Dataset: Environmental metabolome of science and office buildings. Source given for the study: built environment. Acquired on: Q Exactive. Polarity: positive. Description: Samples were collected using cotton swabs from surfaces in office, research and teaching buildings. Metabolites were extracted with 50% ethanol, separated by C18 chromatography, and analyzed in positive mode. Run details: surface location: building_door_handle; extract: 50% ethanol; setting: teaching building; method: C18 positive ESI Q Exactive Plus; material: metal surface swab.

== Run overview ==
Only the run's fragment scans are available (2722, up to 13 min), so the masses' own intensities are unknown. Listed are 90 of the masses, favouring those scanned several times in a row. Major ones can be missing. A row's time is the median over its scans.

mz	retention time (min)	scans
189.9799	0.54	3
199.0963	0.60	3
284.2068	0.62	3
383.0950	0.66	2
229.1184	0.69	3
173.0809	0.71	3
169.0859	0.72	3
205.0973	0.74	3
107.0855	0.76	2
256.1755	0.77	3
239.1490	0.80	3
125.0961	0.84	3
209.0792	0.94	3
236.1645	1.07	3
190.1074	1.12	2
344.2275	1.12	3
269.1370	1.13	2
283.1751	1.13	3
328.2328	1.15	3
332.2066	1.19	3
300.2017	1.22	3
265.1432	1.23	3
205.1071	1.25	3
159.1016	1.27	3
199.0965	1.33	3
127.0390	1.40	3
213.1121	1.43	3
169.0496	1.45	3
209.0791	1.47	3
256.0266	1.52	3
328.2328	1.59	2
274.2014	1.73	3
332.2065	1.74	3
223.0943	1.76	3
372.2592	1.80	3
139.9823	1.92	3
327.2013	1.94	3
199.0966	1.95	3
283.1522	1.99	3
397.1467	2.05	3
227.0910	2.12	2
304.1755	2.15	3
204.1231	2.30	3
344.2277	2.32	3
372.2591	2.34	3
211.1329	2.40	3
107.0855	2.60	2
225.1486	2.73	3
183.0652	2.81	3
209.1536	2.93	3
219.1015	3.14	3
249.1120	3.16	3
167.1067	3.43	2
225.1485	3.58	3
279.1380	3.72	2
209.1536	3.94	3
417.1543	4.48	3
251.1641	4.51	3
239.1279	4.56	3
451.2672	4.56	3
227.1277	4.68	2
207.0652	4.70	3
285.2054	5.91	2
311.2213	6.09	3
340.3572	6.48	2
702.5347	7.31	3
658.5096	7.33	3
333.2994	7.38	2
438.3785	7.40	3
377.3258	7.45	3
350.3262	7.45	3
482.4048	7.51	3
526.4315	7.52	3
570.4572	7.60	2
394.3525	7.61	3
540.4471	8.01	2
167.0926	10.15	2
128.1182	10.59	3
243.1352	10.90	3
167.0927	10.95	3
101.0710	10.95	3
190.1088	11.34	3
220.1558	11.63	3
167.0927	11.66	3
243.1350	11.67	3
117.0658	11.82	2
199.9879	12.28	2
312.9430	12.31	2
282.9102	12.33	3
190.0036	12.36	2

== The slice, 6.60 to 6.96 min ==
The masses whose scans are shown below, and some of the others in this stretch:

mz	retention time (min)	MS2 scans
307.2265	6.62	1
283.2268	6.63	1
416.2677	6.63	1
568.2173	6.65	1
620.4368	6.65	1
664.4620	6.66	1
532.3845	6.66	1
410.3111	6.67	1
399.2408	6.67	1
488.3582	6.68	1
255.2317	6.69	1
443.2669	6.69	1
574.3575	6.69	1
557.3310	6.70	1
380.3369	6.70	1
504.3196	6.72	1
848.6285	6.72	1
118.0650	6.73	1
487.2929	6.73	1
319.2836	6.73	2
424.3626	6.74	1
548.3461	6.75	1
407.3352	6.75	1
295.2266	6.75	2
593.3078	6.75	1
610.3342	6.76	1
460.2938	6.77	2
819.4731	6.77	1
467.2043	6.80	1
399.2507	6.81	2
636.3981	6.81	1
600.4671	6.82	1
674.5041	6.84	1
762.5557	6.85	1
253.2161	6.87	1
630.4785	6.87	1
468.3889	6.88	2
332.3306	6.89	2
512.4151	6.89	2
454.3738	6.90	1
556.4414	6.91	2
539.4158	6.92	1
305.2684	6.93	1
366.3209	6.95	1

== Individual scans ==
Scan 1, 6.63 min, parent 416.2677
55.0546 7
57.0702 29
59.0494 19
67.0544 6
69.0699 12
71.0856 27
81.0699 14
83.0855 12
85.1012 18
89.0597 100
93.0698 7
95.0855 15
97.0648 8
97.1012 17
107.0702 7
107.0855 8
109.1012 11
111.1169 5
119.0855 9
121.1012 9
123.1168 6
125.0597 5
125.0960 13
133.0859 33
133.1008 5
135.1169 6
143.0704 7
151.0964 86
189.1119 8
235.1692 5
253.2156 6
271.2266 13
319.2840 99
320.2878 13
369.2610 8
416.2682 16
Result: Tentatively 2-[2-(2-dodecoxyethoxy)ethoxy]ethyl hydrogen sulfate, CCCCCCCCCCCCOCCOCCOCCOS(=O)(=O)O or a related isomer (C18H38O7S, [M+NH4]+). Estimated probability 0.57. Class: Organic sulfuric acids and derivatives.
Assigned peaks:
416.2682 precursor
319.2840 C18H39O4+ loss of H3NO3S
271.2266 C16H31O3+
253.2156 C16H29O2+
235.1692 C15H23O2+
189.1119 C9H17O4+
151.0964 C6H15O4+
143.0704 C7H11O3+
135.1169 C10H15+
133.1008 C10H13+
133.0859 C6H13O3+
125.0960 C8H13O+
125.0597 C7H9O2+
123.1168 C9H15+
121.1012 C9H13+
119.0855 C9H11+
111.1169 C8H15+
109.1012 C8H13+
107.0855 C8H11+
107.0702 C4H11O3+
97.1012 C7H13+
97.0648 C6H9O+
95.0855 C7H11+
93.0698 C7H9+
89.0597 C4H9O2+
85.1012 C6H13+
83.0855 C6H11+
81.0699 C6H9+
71.0856 C5H11+
69.0699 C5H9+
67.0544 C5H7+
59.0494 C3H7O+
57.0702 C4H9+
55.0546 C4H7+

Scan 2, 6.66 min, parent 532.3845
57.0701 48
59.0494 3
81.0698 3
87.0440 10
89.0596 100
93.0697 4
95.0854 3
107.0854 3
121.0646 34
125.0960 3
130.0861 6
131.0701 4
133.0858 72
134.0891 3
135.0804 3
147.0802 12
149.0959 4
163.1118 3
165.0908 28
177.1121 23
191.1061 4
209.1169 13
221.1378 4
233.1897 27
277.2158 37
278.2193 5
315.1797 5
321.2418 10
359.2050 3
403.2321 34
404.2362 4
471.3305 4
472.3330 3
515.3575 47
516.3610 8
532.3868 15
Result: [M+NH4]+ of C28H50O8, probably CC(C)(C)CC(C)(C)c1ccc(OCCOCCOCCOCCOCCOCCOCCO)cc1. Estimated probability 0.74. Class: Benzene and substituted derivatives.
Ranked candidates for C28H50O8 [M+NH4]+:
74% CC(C)(C)CC(C)(C)c1ccc(OCCOCCOCCOCCOCCOCCOCCO)cc1
26% other
Assigned peaks:
532.3868 precursor
515.3575 C28H51O8+ loss of NH3
403.2321 C20H35O8+ loss of C8H19N
315.1797 C16H27O6+
277.2158 C18H29O2+
233.1897 C16H25O+
209.1169 C12H17O3+
191.1061 C12H15O2+
165.0908 C10H13O2+
149.0959 C10H13O+
147.0802 C10H11O+
121.0646 C8H9O+
87.0440 C4H7O2+
57.0701 C4H9+

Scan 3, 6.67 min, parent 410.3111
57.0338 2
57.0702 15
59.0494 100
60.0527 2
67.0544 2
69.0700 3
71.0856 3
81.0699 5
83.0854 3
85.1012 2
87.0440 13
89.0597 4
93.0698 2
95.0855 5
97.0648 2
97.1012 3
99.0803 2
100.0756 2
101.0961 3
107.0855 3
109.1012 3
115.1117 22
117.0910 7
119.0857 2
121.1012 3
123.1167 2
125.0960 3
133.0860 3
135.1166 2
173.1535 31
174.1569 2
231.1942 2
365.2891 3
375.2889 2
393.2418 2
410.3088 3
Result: Ion C20H44NO7+, likely [M+NH4]+ of C20H40O7; structure open. Estimated probability 0.76.
Assigned peaks:
410.3088 precursor
173.1535 C10H21O2+
117.0910 C6H13O2+
115.1117 C7H15O+
95.0855 C7H11+
89.0597 C4H9O2+
87.0440 C4H7O2+
81.0699 C6H9+
59.0494 C3H7O+
57.0702 C4H9+

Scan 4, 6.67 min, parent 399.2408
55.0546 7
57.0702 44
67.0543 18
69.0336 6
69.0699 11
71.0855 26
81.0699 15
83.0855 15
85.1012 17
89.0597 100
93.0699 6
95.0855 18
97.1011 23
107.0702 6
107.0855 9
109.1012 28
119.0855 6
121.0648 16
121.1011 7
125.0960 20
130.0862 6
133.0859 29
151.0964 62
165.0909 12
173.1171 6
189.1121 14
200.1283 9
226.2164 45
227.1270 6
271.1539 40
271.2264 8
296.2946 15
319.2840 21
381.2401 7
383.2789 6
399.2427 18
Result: Comes out with scan 1, and the two masses fit one molecule, C18H38O7S, as [M+NH4]+ there and [M+H]+ here. So this ion is probably C18H39O7S+.
Ranked candidates for C18H38O7S [M+H]+:
43% 2-[2-(2-dodecoxyethoxy)ethoxy]ethyl hydrogen sulfate, CCCCCCCCCCCCOCCOCCOCCOS(=O)(=O)O
57% other
Assigned peaks:
399.2427 precursor
319.2840 C18H39O4+ loss of SO3
271.2264 C16H31O3+
189.1121 C9H17O4+
173.1171 C9H17O3+
165.0909 C10H13O2+
151.0964 C6H15O4+
133.0859 C6H13O3+
125.0960 C8H13O+
121.1011 C9H13+
121.0648 C8H9O+
119.0855 C9H11+
109.1012 C8H13+
107.0855 C8H11+
107.0702 C4H11O3+
97.1011 C7H13+
95.0855 C7H11+
93.0699 C7H9+
89.0597 C4H9O2+
85.1012 C6H13+
83.0855 C6H11+
81.0699 C6H9+
71.0855 C5H11+
69.0699 C5H9+
69.0336 C4H5O+
67.0543 C5H7+
57.0702 C4H9+
55.0546 C4H7+

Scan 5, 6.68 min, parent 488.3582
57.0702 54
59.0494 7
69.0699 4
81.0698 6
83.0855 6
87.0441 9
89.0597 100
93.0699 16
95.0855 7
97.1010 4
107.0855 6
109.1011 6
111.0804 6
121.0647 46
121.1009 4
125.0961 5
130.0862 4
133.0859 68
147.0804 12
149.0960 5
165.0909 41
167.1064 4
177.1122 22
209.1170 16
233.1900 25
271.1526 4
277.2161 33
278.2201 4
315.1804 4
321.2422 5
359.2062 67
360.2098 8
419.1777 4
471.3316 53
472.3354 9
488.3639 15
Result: [M+NH4]+ of C26H46O7, probably CC(C)(C)CC(C)(C)c1ccc(OCCOCCOCCOCCOCCOCCO)cc1. Estimated probability 0.77. Class: Benzene and substituted derivatives.
Ranked candidates for C26H46O7 [M+NH4]+:
77% CC(C)(C)CC(C)(C)c1ccc(OCCOCCOCCOCCOCCOCCO)cc1
23% other
Assigned peaks:
471.3316 C26H47O7+ loss of NH3
359.2062 C18H31O7+ loss of C8H19N
233.1900 C16H25O+
209.1170 C12H17O3+
167.1064 C10H15O2+
165.0909 C10H13O2+
149.0960 C10H13O+
147.0804 C10H11O+
125.0961 C8H13O+
121.1009 C9H13+
121.0647 C8H9O+
111.0804 C7H11O+
109.1011 C8H13+
107.0855 C8H11+
97.1010 C7H13+
95.0855 C7H11+
93.0699 C7H9+
87.0441 C4H7O2+
83.0855 C6H11+
81.0698 C6H9+
69.0699 C5H9+
59.0494 C3H7O+
57.0702 C4H9+

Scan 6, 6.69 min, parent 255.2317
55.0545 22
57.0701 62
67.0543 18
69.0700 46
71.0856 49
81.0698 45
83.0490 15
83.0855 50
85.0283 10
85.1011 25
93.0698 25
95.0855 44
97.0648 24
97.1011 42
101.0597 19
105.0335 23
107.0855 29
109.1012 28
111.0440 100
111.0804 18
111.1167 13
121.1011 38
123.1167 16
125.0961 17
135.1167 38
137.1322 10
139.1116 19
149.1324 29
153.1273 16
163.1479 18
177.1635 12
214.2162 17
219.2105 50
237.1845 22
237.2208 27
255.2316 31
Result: Ion formula C16H31O2+; adduct and structure open. Estimated probability 1.00. Class: Fatty Acyls.
Assigned peaks:
255.2316 precursor
237.2208 C16H29O+ loss of H2O
219.2105 C16H27+ loss of 2 H2O
177.1635 C13H21+
153.1273 C10H17O+ loss of C6H14O
139.1116 C9H15O+ loss of C7H16O
137.1322 C10H17+ loss of C6H14O2
135.1167 C10H15+
125.0961 C8H13O+ loss of C8H18O
123.1167 C9H15+ loss of C7H16O2
121.1011 C9H13+
111.1167 C8H15+ loss of C8H16O2
111.0804 C7H11O+ loss of C9H20O
109.1012 C8H13+ loss of C8H18O2
107.0855 C8H11+
101.0597 C5H9O2+ loss of C11H22
97.1011 C7H13+ loss of C9H18O2
97.0648 C6H9O+ loss of C10H22O
95.0855 C7H11+ loss of C9H20O2
93.0698 C7H9+
85.1011 C6H13+ loss of C10H18O2
85.0283 C4H5O2+ loss of C12H26
83.0855 C6H11+ loss of C10H20O2
83.0490 C5H7O+ loss of C11H24O
81.0698 C6H9+ loss of C10H22O2
71.0856 C5H11+ loss of C11H20O2
69.0700 C5H9+ loss of C11H22O2
67.0543 C5H7+ loss of C11H24O2
57.0701 C4H9+ loss of C12H22O2
55.0545 C4H7+

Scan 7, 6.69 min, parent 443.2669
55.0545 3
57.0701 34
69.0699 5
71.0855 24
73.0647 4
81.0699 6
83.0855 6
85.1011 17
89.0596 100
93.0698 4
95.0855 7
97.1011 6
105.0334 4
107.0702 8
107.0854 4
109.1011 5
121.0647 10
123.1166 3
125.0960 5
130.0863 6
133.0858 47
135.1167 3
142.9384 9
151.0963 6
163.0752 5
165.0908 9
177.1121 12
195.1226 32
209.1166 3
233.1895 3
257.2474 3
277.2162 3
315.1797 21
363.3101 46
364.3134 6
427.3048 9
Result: Tentatively CCCCCCCCCCCCOCCOCCOCCOCCOS(=O)(=O)O or a related isomer (C20H42O8S, [M+H]+). Estimated probability 0.51. Class: Organic sulfuric acids and derivatives.
Assigned peaks:
363.3101 C20H43O5+ loss of SO3
195.1226 C8H19O5+
177.1121 C8H17O4+
165.0908 C10H13O2+
163.0752 C10H11O2+
151.0963 C6H15O4+
133.0858 C6H13O3+
125.0960 C8H13O+
121.0647 C8H9O+
109.1011 C8H13+
107.0702 C4H11O3+
97.1011 C7H13+
95.0855 C7H11+
89.0596 C4H9O2+
85.1011 C6H13+
83.0855 C6H11+
81.0699 C6H9+
71.0855 C5H11+
69.0699 C5H9+
57.0701 C4H9+

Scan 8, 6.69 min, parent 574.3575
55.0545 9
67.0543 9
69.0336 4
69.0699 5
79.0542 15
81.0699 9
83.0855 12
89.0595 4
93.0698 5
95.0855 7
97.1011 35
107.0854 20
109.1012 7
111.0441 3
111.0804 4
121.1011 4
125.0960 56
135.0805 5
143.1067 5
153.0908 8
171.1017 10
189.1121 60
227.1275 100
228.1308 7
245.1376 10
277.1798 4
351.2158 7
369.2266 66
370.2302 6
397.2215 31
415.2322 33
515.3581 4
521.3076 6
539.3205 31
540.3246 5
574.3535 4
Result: Best ion formula, uncertain: C29H52NO10+. This ion alone may not settle the call. Estimated probability 0.82.
Assigned peaks:
574.3535 precursor
539.3205 C29H47O9+ loss of H2O + NH3
515.3581 C28H51O8+ loss of CHNO2
415.2322 C21H35O8+ loss of C8H17NO2
397.2215 C21H33O7+ loss of C8H19NO3
369.2266 C20H33O6+
351.2158 C20H31O5+
245.1376 C12H21O5+
227.1275 C12H19O4+
189.1121 C9H17O4+
171.1017 C9H15O3+
153.0908 C9H13O2+
143.1067 C8H15O2+
135.0805 C9H11O+
125.0960 C8H13O+
111.0804 C7H11O+
109.1012 C8H13+
107.0854 C8H11+
97.1011 C7H13+
95.0855 C7H11+
93.0698 C7H9+
83.0855 C6H11+
81.0699 C6H9+
79.0542 C6H7+
69.0699 C5H9+
69.0336 C4H5O+
67.0543 C5H7+
55.0545 C4H7+

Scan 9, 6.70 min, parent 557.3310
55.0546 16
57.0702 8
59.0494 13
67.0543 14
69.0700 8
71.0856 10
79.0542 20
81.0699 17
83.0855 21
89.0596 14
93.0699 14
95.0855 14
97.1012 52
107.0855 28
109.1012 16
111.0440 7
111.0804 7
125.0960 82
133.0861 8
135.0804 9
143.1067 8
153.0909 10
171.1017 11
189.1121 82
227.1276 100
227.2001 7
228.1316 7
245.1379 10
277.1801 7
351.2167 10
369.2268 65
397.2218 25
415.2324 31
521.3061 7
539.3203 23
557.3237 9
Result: Ion formula C29H49O10+; adduct and structure open. Estimated probability 0.91.
Assigned peaks:
539.3203 C29H47O9+ loss of H2O
415.2324 C21H35O8+ loss of C8H14O2
397.2218 C21H33O7+ loss of C8H16O3
369.2268 C20H33O6+ loss of C9H16O4
351.2167 C20H31O5+
277.1801 C17H25O3+
245.1379 C12H21O5+
227.2001 C14H27O2+
227.1276 C12H19O4+
189.1121 C9H17O4+
171.1017 C9H15O3+
153.0909 C9H13O2+
143.1067 C8H15O2+
135.0804 C9H11O+
133.0861 C6H13O3+
125.0960 C8H13O+
111.0804 C7H11O+
111.0440 C6H7O2+
109.1012 C8H13+
107.0855 C8H11+
97.1012 C7H13+
95.0855 C7H11+
93.0699 C7H9+
89.0596 C4H9O2+
83.0855 C6H11+
81.0699 C6H9+
79.0542 C6H7+
71.0856 C5H11+
69.0700 C5H9+
67.0543 C5H7+
59.0494 C3H7O+
57.0702 C4H9+
55.0546 C4H7+

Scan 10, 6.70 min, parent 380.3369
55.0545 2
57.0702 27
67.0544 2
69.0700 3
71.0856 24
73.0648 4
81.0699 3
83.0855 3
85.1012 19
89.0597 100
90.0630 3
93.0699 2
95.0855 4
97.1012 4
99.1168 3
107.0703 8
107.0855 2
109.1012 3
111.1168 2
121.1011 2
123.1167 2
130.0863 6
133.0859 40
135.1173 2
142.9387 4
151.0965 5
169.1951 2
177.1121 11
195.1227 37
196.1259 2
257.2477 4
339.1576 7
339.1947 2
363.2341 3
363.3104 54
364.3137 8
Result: Likely 3,6,9,12-Tetraoxatetracosan-1-ol, CCCCCCCCCCCCOCCOCCOCCOCCO or a close isomer (C20H42O5, [M+NH4]+). Estimated probability 0.79. Class: Organooxygen compounds.
Assigned peaks:
363.3104 C20H43O5+ loss of NH3
195.1227 C8H19O5+ loss of C12H27N
151.0965 C6H15O4+
107.0703 C4H11O3+
97.1012 C7H13+
85.1012 C6H13+
71.0856 C5H11+
57.0702 C4H9+

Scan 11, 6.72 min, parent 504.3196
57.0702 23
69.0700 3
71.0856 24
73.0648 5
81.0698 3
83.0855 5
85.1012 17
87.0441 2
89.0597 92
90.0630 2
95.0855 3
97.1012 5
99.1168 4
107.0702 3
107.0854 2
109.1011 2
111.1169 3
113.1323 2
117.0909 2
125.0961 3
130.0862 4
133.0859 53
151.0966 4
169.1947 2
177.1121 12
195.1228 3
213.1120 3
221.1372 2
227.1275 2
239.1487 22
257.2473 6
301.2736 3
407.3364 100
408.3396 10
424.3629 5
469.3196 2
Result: Likely C12-alkyl-5-ethoxy-sulfate, CCCCCCCCCCCCOCCOCCOCCOCCOCCOS(=O)(=O)O or a close isomer (C22H46O9S, [M+NH4]+). Estimated probability 0.72. Class: Organic sulfuric acids and derivatives.
Assigned peaks:
407.3364 C22H47O6+ loss of H3NO3S
257.2473 C16H33O2+
239.1487 C10H23O6+
177.1121 C8H17O4+
133.0859 C6H13O3+
97.1012 C7H13+
89.0597 C4H9O2+
85.1012 C6H13+
83.0855 C6H11+
73.0648 C4H9O+
71.0856 C5H11+
57.0702 C4H9+

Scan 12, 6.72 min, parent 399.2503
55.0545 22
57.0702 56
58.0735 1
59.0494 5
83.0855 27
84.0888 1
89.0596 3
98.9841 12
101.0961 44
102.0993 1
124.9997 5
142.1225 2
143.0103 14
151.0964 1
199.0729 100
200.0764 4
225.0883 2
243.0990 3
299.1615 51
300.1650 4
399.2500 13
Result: [M+H]+ of C18H39O7P, probably Tri(butoxyethyl)phosphate, CCCCOCCOP(=O)(OCCOCCCC)OCCOCCCC. Estimated probability 0.80. Class: Organic phosphoric acids and derivatives.
Ranked candidates for C18H39O7P [M+H]+:
80% Tri(butoxyethyl)phosphate, CCCCOCCOP(=O)(OCCOCCCC)OCCOCCCC
20% other
Assigned peaks:
399.2500 precursor
299.1615 C12H28O6P+ loss of C6H12O
199.0729 C6H16O5P+
143.0103 C2H8O5P+
124.9997 C2H6O4P+
101.0961 C6H13O+
98.9841 H4O4P+
83.0855 C6H11+
59.0494 C3H7O+
57.0702 C4H9+
55.0545 C4H7+

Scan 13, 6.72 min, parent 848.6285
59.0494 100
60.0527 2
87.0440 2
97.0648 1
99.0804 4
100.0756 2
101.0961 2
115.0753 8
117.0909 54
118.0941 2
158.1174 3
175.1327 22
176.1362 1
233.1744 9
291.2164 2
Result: [M+NH4]+ of C42H86O15, probably CC(O)COC(C)COC(C)COC(C)COC(C)COC(C)COC(C)COC(C)COC(C)COC(C)COC(C)COC(C)COC(C)COC(C)CO. Estimated probability 0.79. Class: Organooxygen compounds.
Ranked candidates for C42H86O15 [M+NH4]+:
79% CC(O)COC(C)COC(C)COC(C)COC(C)COC(C)COC(C)COC(C)COC(C)COC(C)COC(C)COC(C)COC(C)COC(C)CO
21% other
Assigned peaks:
233.1744 C12H25O4+
175.1327 C9H19O3+
117.0909 C6H13O2+
115.0753 C6H11O2+
59.0494 C3H7O+

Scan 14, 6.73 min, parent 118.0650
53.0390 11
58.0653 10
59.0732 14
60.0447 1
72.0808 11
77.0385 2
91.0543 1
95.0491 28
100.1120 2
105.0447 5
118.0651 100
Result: Ion formula C8H8N+; adduct and structure open.

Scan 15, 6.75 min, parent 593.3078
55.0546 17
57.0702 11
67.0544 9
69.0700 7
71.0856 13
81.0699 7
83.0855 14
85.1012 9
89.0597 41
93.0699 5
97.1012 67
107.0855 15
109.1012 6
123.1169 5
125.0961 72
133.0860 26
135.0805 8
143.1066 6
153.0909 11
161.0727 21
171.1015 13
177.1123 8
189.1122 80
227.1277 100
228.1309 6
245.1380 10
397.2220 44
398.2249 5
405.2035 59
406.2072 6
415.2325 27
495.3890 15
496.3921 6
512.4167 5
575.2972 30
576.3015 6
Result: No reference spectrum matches. Candidate ion formulas, none certain: C28H50O11P+ 0.38; C30H45N2O10+ 0.32; C33H46NaO8+ 0.23. Mass differences fit H2O to 575.2972. Fragments with one fitting formula: 171.1015 C9H15O3+, 143.1066 C8H15O2+, 135.0805 C9H11O+, 133.0860 C6H13O3+, 125.0961 C8H13O+, 123.1169 C9H15+, 109.1012 C8H13+, 107.0855 C8H11+, 97.1012 C7H13+, 89.0597 C4H9O2+, 85.1012 C6H13+, 83.0855 C6H11+, 81.0699 C6H9+, 71.0856 C5H11+, 69.0700 C5H9+, 67.0544 C5H7+, 57.0702 C4H9+, 55.0546 C4H7+.

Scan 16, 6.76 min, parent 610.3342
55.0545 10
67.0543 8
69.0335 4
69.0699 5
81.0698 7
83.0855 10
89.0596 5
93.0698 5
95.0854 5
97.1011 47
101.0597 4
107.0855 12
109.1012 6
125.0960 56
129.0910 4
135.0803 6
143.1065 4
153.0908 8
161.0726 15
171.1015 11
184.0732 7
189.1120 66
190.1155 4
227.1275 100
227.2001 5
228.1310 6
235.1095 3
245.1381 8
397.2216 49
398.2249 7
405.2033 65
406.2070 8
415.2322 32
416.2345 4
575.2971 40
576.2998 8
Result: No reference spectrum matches. Candidate ion formulas, none certain: C28H53NO11P+ 0.30. Mass differences fit H2O + NH3 to 575.2971. Fragments with one fitting formula: 171.1015 C9H15O3+, 135.0803 C9H11O+, 125.0960 C8H13O+, 109.1012 C8H13+, 107.0855 C8H11+, 97.1011 C7H13+, 83.0855 C6H11+, 81.0698 C6H9+, 69.0699 C5H9+, 67.0543 C5H7+, 55.0545 C4H7+.

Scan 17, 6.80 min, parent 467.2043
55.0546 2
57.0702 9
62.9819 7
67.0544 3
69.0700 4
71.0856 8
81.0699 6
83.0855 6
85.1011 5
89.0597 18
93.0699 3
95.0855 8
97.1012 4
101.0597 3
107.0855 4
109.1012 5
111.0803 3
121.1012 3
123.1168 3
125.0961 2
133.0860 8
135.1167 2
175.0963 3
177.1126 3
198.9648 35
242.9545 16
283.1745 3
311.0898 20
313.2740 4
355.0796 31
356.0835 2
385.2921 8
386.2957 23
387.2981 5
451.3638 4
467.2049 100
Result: Best ion formula, uncertain: C25H32NaO7+. Estimated probability 0.57.
Assigned peaks:
467.2049 precursor
355.0796 C17H16NaO7+ loss of C8H16
311.0898 C16H16NaO5+ loss of C9H16O2
175.0963 C8H15O4+
135.1167 C10H15+
125.0961 C8H13O+
123.1168 C9H15+
121.1012 C9H13+
111.0803 C7H11O+
109.1012 C8H13+
107.0855 C8H11+
101.0597 C5H9O2+
97.1012 C7H13+
95.0855 C7H11+
93.0699 C7H9+
85.1011 C6H13+
83.0855 C6H11+
81.0699 C6H9+
71.0856 C5H11+
69.0700 C5H9+
67.0544 C5H7+
57.0702 C4H9+
55.0546 C4H7+

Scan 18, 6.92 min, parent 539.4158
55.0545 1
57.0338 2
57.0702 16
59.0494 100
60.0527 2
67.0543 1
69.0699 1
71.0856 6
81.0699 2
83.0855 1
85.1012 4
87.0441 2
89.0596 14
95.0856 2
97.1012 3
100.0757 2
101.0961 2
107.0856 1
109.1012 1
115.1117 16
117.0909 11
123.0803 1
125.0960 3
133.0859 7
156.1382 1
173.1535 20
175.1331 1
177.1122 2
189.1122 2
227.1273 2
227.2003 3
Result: Ion formula C28H59O9+; adduct and structure open. Estimated probability 0.99. Class: Organooxygen compounds.
Assigned peaks:
173.1535 C10H21O2+
133.0859 C6H13O3+
117.0909 C6H13O2+
115.1117 C7H15O+
89.0596 C4H9O2+
71.0856 C5H11+
59.0494 C3H7O+
57.0702 C4H9+

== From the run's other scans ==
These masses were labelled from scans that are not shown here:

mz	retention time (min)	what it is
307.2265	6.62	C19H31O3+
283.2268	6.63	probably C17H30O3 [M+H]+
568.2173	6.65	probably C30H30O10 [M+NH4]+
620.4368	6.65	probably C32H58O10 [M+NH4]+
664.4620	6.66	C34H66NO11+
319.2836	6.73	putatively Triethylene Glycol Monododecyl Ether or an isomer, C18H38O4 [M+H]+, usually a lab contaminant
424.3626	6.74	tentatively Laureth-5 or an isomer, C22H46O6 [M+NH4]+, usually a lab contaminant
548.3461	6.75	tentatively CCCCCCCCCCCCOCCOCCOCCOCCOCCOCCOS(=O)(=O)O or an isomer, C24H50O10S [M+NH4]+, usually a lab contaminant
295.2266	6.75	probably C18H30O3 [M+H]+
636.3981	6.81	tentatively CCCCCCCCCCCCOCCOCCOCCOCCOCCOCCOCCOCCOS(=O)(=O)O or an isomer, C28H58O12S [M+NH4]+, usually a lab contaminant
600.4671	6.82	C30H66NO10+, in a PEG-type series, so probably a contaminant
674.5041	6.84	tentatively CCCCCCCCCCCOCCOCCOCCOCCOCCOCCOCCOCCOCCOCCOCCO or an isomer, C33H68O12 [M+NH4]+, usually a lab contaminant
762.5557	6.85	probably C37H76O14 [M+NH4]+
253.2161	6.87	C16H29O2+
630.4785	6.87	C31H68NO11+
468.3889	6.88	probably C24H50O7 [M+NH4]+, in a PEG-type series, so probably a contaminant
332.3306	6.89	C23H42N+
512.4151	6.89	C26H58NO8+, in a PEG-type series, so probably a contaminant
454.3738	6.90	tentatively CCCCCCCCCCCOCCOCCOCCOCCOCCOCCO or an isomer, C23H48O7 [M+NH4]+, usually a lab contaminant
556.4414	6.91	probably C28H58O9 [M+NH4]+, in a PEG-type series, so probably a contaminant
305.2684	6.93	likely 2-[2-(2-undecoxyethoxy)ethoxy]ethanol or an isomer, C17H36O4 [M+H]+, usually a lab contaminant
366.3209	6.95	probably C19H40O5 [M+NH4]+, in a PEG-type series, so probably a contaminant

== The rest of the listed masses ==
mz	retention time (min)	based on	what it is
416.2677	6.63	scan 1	tentatively 2-[2-(2-dodecoxyethoxy)ethoxy]ethyl hydrogen sulfate or an isomer, C18H38O7S [M+NH4]+, usually a lab contaminant
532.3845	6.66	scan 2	likely CC(C)(C)CC(C)(C)c1ccc(OCCOCCOCCOCCOCCOCCOCCO)cc1, C28H50O8 [M+NH4]+, usually a lab contaminant
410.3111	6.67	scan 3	probably C20H40O7 [M+NH4]+
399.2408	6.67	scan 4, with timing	probably [M+H]+ of the molecule that gives 416.2677 (C18H38O7S), usually a lab contaminant
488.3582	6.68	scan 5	likely CC(C)(C)CC(C)(C)c1ccc(OCCOCCOCCOCCOCCOCCO)cc1, C26H46O7 [M+NH4]+, usually a lab contaminant
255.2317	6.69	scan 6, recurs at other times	C16H31O2+ (perhaps background, or a peak's tail)
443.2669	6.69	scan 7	tentatively CCCCCCCCCCCCOCCOCCOCCOCCOS(=O)(=O)O or an isomer, C20H42O8S [M+H]+, usually a lab contaminant
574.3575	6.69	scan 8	tentatively C29H52NO10+
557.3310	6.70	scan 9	C29H49O10+
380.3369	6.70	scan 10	likely 3,6,9,12-Tetraoxatetracosan-1-ol or an isomer, C20H42O5 [M+NH4]+, usually a lab contaminant
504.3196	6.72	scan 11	likely C12-alkyl-5-ethoxy-sulfate or an isomer, C22H46O9S [M+NH4]+, usually a lab contaminant
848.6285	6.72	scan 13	likely CC(O)COC(C)COC(C)COC(C)COC(C)COC(C)COC(C)COC(C)COC(C)COC(C)COC(C)COC(C)COC(C)COC(C)CO, C42H86O15 [M+NH4]+, usually a lab contaminant
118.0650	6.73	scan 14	probably C8H8N+
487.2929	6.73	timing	probably [M+H]+ of the molecule that gives 504.3196 (likely C12-alkyl-5-ethoxy-sulfate or an isomer), usually a lab contaminant
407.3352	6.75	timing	probably [M+H]+ of the molecule that gives 424.3626 (tentatively Laureth-5 or an isomer), usually a lab contaminant
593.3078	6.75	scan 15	unknown
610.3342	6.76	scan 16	unknown
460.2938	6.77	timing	probably [M+NH4]+ of the molecule that gives 443.2669 (tentatively CCCCCCCCCCCCOCCOCCOCCOCCOS(=O)(=O)O or an isomer), usually a lab contaminant
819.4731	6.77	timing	probably [2M+Na]+ of the molecule that gives 399.2507 (likely Tri(butoxyethyl)phosphate), usually a lab contaminant
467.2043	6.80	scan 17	tentatively C25H32NaO7+
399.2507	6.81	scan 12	likely Tri(butoxyethyl)phosphate, C18H39O7P [M+H]+, usually a lab contaminant
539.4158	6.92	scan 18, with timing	probably [M+H]+ of the molecule that gives 556.4414 (C28H58O9), in a PEG-type series, so probably a contaminant

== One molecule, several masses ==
- At 6.63 min, 2 masses probably come from one molecule, tentatively 2-[2-(2-dodecoxyethoxy)ethoxy]ethyl hydrogen sulfate or an isomer (C18H38O7S), usually a lab contaminant: 416.2677 [M+NH4]+ and 399.2408 [M+H]+.
- At 6.69 min, 2 masses probably come from one molecule, tentatively CCCCCCCCCCCCOCCOCCOCCOCCOS(=O)(=O)O or an isomer (C20H42O8S), usually a lab contaminant: 443.2669 [M+H]+ and 460.2938 [M+NH4]+.
- At 6.72 min, 2 masses probably come from one molecule, likely C12-alkyl-5-ethoxy-sulfate or an isomer (C22H46O9S), usually a lab contaminant: 504.3196 [M+NH4]+ and 487.2929 [M+H]+.
- At 6.74 min, 2 masses probably come from one molecule, tentatively Laureth-5 or an isomer (C22H46O6), usually a lab contaminant: 424.3626 [M+NH4]+ and 407.3352 [M+H]+.
- At 6.81 min, 2 masses probably come from one molecule, likely Tri(butoxyethyl)phosphate (C18H39O7P), usually a lab contaminant: 399.2507 [M+H]+ and 819.4731 [2M+Na]+.
- At 6.91 min, 2 masses probably come from one molecule, C28H58O9, in a PEG-type series, so probably a contaminant: 556.4414 [M+NH4]+ and 539.4158 [M+H]+.